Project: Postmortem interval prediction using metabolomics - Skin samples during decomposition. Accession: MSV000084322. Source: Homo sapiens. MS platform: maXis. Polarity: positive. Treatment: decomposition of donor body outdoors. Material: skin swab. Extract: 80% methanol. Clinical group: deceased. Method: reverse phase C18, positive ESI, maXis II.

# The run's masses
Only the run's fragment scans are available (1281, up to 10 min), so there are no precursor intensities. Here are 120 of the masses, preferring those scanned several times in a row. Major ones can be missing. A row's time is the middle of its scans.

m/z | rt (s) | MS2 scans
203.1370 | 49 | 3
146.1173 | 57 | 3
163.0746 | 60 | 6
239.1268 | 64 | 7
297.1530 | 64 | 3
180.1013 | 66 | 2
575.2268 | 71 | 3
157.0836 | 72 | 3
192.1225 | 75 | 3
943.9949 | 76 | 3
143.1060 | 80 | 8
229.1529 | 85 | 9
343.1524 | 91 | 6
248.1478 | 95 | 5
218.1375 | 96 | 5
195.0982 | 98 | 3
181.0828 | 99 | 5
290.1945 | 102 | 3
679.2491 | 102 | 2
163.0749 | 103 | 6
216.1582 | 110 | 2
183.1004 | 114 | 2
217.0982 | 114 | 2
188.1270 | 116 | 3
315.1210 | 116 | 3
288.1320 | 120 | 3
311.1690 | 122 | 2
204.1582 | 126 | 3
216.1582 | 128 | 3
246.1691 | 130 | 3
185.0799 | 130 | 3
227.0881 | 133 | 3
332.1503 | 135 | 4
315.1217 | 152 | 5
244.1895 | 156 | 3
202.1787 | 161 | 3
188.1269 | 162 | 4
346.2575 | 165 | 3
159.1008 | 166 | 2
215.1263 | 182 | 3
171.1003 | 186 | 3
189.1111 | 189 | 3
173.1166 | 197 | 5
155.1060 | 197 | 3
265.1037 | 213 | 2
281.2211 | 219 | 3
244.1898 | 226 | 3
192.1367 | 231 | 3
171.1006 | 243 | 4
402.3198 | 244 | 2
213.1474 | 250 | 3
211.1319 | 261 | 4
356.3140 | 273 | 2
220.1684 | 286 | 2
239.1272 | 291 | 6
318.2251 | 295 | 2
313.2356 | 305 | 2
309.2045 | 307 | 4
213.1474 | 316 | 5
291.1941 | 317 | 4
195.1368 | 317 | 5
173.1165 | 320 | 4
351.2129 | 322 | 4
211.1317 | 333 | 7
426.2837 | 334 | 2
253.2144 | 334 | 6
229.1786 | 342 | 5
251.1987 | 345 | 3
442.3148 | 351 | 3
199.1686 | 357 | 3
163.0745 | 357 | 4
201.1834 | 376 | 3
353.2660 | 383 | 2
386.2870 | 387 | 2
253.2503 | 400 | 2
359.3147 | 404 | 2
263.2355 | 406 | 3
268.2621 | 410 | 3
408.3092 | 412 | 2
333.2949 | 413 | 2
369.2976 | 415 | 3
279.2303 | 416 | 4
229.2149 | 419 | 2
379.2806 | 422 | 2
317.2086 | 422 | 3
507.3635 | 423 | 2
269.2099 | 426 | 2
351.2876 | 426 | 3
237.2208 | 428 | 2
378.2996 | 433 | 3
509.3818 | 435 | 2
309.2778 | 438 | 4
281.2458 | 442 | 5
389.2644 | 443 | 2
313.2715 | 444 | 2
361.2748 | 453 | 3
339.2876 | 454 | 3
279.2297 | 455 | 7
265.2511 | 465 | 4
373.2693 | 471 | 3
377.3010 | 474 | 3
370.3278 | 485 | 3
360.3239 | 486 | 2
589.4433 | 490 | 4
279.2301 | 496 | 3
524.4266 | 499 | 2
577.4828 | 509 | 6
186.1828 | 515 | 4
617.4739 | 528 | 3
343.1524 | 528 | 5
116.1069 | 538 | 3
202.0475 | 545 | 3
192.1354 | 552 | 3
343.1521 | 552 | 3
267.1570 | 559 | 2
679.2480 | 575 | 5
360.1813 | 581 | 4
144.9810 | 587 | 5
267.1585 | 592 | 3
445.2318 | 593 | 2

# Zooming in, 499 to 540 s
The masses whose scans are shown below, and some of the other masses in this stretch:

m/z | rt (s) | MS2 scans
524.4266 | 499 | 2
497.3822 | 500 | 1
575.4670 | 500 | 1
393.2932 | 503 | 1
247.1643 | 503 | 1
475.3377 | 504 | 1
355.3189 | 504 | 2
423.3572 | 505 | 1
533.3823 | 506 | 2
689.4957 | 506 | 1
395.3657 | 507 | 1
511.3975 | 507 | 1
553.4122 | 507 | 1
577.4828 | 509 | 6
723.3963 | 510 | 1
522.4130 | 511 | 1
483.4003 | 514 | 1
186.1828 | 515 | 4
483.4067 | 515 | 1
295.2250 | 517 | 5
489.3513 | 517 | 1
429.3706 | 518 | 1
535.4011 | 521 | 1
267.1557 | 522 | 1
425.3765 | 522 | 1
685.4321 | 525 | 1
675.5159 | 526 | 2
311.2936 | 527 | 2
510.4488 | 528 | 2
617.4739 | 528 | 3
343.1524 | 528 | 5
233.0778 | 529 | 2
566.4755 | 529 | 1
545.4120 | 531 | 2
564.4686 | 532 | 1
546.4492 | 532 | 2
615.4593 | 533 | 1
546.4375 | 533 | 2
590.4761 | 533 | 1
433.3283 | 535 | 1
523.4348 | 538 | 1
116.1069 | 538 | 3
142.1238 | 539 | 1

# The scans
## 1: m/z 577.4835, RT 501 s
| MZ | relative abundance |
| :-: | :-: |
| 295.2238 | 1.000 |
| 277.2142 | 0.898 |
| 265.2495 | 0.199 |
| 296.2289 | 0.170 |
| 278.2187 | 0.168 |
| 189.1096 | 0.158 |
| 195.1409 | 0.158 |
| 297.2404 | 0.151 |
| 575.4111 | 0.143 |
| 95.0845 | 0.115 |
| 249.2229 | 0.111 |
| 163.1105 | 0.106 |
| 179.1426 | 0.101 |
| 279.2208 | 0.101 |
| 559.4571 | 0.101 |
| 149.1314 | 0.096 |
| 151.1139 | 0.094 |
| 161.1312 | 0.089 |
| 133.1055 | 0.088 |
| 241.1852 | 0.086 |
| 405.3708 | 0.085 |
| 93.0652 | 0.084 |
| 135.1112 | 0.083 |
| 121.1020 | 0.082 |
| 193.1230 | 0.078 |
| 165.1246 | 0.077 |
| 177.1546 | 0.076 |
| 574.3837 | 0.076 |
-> The ion is C36H65O5+. This scan alone may not settle the call. Confidence 0.96.
Assigned peaks:
  95.0845 C7H11+
  121.1020 C9H13+
  149.1314 C11H17+
  161.1312 C12H17+
  163.1105 C11H15O+
  179.1426 C12H19O+
  193.1230 C12H17O2+
  249.2229 C17H29O+
  277.2142 C18H29O2+
  295.2238 C18H31O3+
  297.2404 C18H33O3+
  405.3708 C27H49O2+

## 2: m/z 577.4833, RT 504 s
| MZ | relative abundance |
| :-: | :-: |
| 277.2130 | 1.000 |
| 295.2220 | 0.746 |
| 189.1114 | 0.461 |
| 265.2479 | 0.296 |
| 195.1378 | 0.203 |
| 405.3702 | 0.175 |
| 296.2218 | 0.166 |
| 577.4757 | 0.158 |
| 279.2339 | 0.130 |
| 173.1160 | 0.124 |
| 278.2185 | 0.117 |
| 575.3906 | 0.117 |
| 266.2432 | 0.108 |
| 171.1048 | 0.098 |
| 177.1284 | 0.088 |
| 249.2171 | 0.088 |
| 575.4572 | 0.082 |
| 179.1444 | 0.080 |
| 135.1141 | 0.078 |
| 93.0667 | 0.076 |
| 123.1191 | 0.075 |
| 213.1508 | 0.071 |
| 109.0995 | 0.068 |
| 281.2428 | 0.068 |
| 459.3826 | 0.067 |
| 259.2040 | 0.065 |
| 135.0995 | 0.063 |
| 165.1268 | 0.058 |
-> Ion formula probably C36H65O5+. This scan alone may not settle the call. Much of the strong signal is not assigned to this ion.

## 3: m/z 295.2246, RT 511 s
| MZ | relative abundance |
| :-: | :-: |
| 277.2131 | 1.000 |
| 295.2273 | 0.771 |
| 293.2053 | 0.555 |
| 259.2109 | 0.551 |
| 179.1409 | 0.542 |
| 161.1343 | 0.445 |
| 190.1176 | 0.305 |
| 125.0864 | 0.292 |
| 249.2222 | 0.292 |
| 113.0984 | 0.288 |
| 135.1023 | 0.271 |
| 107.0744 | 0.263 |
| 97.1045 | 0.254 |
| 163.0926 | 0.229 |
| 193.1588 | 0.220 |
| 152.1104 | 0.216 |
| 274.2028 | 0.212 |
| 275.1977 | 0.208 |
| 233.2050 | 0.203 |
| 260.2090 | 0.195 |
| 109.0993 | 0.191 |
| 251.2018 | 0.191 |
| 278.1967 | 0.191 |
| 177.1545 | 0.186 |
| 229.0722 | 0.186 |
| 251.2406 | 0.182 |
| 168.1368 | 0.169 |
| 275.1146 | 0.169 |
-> Ion formula probably C18H31O3+. This scan alone may not settle the call. Much of the strong signal is not assigned to this ion.

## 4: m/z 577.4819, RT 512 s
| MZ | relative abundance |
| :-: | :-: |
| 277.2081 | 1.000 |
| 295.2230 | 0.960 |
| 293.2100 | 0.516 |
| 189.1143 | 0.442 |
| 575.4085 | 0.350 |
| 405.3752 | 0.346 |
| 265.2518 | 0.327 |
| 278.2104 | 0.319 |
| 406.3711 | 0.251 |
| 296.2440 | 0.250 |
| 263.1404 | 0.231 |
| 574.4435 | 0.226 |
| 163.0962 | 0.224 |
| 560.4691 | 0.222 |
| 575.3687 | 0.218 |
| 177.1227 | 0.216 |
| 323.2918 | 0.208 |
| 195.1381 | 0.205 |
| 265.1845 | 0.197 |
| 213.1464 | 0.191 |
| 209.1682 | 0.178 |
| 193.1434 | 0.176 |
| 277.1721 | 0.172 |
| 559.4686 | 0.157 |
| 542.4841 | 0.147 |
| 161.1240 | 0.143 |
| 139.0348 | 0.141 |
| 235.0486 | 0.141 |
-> The ion is C36H65O5+. This scan alone may not settle the call. Much of the strong signal is not assigned to this ion.

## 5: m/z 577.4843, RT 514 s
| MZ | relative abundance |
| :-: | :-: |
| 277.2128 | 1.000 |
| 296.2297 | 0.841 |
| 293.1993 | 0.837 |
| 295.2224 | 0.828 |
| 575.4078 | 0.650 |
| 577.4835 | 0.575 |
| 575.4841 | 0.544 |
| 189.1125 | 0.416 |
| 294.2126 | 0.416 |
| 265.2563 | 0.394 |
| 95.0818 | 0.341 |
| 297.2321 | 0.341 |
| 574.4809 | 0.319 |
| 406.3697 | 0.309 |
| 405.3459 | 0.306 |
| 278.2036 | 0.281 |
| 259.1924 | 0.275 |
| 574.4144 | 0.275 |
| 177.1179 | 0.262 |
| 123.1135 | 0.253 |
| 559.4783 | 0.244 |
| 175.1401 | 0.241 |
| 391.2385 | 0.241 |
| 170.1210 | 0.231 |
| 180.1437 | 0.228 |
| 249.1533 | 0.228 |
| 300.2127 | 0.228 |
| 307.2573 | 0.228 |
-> Ion formula probably C36H65O5+. This scan alone may not settle the call. Much of the strong signal is not assigned to this ion.

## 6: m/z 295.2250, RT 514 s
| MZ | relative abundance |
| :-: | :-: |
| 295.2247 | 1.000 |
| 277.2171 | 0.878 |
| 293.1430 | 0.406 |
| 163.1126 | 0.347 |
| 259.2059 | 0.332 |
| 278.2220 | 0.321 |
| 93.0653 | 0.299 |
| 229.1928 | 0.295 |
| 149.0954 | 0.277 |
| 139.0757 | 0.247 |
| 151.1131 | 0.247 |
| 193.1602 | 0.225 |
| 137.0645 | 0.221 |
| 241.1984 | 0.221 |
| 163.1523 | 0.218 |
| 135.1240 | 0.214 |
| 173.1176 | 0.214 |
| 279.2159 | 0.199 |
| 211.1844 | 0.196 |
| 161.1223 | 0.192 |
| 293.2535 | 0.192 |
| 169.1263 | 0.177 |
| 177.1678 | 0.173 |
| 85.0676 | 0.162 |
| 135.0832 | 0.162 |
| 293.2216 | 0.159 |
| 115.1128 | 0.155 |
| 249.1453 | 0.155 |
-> Ion formula probably C18H31O3+.

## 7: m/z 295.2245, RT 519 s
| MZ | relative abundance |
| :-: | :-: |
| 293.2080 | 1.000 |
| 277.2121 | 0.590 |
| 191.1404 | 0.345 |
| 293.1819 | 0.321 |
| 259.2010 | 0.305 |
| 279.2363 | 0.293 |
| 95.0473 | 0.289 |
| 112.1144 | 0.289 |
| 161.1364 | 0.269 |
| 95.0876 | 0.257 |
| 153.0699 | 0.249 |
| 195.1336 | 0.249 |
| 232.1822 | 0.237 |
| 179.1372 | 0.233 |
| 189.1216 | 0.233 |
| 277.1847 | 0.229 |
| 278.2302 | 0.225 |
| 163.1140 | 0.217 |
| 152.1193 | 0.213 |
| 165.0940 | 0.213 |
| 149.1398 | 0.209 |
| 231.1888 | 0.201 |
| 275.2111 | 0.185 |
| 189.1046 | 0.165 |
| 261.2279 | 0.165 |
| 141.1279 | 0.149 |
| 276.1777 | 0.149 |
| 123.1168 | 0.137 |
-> Ion formula probably C18H31O3+. This scan alone may not settle the call. Much of the strong signal is not assigned to this ion.

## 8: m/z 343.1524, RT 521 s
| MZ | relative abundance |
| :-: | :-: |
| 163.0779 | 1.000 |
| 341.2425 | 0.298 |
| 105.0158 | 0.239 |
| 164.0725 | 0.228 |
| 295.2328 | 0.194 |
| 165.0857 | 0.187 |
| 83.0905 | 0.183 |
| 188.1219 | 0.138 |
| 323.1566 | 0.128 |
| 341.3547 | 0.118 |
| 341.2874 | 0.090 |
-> The ion is C20H23O5+. This scan alone may not settle the call. Much of the strong signal is not assigned to this ion.

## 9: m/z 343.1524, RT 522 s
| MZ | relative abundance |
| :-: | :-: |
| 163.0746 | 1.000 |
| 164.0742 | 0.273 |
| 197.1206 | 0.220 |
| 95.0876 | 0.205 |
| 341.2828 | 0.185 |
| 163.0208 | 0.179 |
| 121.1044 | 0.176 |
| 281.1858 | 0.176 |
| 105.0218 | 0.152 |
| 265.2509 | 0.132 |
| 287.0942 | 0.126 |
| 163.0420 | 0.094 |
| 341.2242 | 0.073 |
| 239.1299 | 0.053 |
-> [M+H]+ of C20H22O5; best candidate, uncertain: Di(propylene glycol) dibenzoate, CC(COCC(C)OC(=O)c1ccccc1)OC(=O)c1ccccc1. Much of the strong signal is not assigned to this ion.

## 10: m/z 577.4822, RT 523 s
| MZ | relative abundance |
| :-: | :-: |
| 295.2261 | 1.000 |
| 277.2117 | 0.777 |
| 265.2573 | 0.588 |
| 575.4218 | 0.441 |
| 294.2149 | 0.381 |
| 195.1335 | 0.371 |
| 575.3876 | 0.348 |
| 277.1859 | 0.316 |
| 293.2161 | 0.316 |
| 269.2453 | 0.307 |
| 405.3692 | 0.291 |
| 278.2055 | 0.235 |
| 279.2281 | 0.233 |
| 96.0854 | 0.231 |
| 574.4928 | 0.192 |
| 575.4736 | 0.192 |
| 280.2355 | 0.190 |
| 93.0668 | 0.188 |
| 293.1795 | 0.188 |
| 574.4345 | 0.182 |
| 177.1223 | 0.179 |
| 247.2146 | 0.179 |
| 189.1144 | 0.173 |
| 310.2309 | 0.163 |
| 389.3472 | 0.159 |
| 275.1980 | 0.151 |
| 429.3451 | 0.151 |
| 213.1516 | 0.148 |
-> Ion formula probably C36H65O5+. This scan alone may not settle the call. Much of the strong signal is not assigned to this ion.

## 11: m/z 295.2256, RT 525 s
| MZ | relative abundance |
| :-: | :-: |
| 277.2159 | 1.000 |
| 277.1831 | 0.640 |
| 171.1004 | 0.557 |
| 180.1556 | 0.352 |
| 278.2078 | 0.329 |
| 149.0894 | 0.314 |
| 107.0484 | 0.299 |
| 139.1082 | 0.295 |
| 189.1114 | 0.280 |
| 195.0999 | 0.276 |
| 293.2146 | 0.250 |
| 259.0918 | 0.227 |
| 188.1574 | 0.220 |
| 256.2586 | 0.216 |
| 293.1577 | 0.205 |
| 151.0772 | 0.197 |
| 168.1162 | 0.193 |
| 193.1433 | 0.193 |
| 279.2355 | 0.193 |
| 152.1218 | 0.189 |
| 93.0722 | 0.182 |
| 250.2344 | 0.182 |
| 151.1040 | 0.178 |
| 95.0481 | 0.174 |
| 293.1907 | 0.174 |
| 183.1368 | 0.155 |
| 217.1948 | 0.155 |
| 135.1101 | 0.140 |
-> Ion formula probably C18H31O3+.

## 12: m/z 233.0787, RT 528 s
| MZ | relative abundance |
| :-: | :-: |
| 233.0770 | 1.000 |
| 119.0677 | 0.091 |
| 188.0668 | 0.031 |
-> Ion formula probably C11H14NaO4+. This scan alone may not settle the call.

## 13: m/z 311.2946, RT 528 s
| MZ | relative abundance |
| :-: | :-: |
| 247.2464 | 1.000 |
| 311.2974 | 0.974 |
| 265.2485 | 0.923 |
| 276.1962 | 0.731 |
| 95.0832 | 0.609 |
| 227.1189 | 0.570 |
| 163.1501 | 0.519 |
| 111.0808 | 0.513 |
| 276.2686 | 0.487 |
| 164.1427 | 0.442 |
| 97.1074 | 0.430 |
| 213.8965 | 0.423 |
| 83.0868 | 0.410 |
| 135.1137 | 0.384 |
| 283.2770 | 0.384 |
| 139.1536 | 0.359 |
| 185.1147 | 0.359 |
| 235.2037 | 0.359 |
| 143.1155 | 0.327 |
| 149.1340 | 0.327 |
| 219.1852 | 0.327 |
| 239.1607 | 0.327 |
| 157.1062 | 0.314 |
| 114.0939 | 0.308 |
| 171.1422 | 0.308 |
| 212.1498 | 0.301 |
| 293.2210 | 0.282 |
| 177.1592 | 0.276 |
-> Ion formula probably C20H39O2+. Much of the strong signal is not assigned to this ion.

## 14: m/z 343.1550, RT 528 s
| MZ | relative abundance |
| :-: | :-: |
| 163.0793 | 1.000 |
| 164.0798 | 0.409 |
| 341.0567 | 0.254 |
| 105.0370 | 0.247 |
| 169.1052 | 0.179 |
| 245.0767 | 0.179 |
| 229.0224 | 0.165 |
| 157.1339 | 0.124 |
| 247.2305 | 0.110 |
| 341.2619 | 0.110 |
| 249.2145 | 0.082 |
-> Ion formula probably C20H23O5+. This scan alone may not settle the call. Much of the strong signal is not assigned to this ion.

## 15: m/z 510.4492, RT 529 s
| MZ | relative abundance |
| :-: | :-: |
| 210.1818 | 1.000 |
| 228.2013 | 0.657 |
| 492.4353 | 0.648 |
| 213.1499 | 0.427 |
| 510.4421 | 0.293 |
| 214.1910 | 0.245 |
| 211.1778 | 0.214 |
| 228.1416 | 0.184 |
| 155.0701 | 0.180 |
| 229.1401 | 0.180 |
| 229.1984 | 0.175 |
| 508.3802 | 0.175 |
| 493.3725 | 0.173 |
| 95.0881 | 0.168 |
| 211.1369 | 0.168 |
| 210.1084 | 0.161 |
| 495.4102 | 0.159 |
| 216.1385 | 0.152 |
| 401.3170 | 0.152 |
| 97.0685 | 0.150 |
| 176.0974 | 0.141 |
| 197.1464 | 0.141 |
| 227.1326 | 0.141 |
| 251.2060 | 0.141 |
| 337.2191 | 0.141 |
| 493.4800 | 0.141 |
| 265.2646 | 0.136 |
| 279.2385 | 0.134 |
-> Ion formula probably C31H60NO4+. This scan alone may not settle the call. Much of the strong signal is not assigned to this ion.

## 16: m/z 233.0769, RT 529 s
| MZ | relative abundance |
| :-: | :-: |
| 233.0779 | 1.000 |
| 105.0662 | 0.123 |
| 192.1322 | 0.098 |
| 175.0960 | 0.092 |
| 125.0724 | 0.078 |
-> Ion formula probably C11H14NaO4+. This ion alone may not settle the call.

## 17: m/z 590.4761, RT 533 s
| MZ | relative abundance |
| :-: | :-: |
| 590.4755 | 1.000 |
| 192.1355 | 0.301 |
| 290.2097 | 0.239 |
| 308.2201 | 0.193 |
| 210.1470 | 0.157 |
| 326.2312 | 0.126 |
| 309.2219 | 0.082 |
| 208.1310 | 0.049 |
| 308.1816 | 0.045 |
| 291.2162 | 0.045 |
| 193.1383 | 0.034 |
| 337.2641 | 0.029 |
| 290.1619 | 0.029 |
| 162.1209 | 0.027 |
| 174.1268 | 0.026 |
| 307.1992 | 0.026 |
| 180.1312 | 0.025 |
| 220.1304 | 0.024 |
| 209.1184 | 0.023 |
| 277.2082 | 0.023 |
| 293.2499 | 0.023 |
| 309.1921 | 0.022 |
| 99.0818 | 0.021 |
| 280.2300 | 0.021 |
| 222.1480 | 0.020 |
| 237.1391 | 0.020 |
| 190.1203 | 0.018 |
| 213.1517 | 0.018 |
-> Ion formula probably C36H64NO5+. Confidence 0.59.
Assigned peaks:
  99.0818 C6H11O+
  174.1268 C12H16N+
  209.1184 C12H17O3+
  210.1470 C12H20NO2+
  222.1480 C13H20NO2+
  280.2300 C17H30NO2+
  290.2097 C18H28NO2+
  291.2162 C15H31O5+
  293.2499 C19H33O2+
  308.2201 C18H30NO3+
  326.2312 C18H32NO4+
  590.4755 C36H64NO5+ (precursor)

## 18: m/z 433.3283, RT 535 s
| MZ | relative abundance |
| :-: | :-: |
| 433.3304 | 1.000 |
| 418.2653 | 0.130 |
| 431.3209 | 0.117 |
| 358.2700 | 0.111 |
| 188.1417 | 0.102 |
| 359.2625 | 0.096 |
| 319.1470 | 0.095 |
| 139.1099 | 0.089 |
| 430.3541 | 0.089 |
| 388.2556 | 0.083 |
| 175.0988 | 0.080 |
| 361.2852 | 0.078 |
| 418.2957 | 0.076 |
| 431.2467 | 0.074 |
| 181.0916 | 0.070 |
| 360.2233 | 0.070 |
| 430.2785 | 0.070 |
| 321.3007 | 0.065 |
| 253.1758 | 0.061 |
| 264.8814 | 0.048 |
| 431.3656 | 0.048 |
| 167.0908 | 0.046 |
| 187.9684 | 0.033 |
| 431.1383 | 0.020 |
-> Ion formula probably C27H45O4+. This scan alone may not settle the call.

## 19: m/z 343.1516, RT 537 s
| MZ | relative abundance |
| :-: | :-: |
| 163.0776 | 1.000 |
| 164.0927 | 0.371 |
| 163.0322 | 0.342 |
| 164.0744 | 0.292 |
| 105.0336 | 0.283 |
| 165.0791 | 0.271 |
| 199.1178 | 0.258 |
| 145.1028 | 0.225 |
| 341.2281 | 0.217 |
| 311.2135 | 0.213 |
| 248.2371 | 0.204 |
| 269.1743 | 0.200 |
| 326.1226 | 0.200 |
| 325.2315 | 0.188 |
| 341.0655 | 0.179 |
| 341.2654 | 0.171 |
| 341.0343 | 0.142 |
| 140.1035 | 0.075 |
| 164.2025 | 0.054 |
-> Ion formula probably C20H23O5+. Much of the strong signal is not assigned to this ion.

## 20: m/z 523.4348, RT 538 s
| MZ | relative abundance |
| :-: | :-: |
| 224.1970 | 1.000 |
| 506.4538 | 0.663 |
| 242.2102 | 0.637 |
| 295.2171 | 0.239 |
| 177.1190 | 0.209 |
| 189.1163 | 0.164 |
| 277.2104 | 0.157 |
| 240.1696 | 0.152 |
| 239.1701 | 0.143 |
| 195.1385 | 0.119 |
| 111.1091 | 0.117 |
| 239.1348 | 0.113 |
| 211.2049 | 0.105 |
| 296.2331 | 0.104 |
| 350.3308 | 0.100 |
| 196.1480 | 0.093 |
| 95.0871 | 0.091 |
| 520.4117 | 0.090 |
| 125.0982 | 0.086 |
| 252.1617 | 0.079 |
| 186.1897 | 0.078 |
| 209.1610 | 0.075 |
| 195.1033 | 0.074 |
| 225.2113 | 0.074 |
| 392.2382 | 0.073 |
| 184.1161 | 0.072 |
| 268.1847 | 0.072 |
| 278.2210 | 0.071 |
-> Ion formula probably C32H59O5+. This scan alone may not settle the call. Much of the strong signal is not assigned to this ion.

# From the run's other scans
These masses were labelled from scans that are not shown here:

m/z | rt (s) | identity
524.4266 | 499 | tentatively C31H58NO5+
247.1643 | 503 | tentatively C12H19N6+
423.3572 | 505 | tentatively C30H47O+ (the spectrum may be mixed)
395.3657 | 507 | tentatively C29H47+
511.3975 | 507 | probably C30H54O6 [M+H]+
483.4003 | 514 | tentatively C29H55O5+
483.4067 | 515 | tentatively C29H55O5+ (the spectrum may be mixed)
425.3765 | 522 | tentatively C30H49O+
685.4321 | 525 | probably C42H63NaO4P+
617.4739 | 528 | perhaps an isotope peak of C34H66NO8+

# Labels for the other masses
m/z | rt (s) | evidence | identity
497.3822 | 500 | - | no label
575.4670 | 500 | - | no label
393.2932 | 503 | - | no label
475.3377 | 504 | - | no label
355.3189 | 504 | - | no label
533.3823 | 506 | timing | probably [M+Na]+ of the molecule that gives 511.3975 (C30H54O6)
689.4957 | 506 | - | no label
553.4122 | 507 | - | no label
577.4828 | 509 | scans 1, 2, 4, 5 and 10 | probably C36H65O5+
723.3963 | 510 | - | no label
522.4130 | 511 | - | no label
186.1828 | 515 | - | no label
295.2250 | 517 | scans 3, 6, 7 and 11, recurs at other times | tentatively C18H31O3+ (the spectrum may be mixed) (perhaps background, or a peak's tail)
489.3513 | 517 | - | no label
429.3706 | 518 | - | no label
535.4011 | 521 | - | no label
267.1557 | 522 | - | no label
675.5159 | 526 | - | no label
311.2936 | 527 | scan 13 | tentatively C20H39O2+ (the spectrum may be mixed)
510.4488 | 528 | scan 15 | tentatively C31H60NO4+ (the spectrum may be mixed)
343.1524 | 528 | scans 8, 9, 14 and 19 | tentatively Di(propylene glycol) dibenzoate, C20H22O5 [M+H]+ (the spectrum may be mixed), usually a lab contaminant
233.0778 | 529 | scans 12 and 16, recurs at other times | tentatively C11H14NaO4+ (perhaps background, or a peak's tail)
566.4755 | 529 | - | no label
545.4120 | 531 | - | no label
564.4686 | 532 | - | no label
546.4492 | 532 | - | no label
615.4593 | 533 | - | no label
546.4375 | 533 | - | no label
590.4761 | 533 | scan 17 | tentatively C36H64NO5+
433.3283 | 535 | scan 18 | tentatively C27H45O4+
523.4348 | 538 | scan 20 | tentatively C32H59O5+ (the spectrum may be mixed)
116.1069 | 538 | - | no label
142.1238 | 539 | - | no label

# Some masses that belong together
- At 507 s, 2 masses probably come from one molecule, C30H54O6: 511.3975 [M+H]+ and 533.3823 [M+Na]+.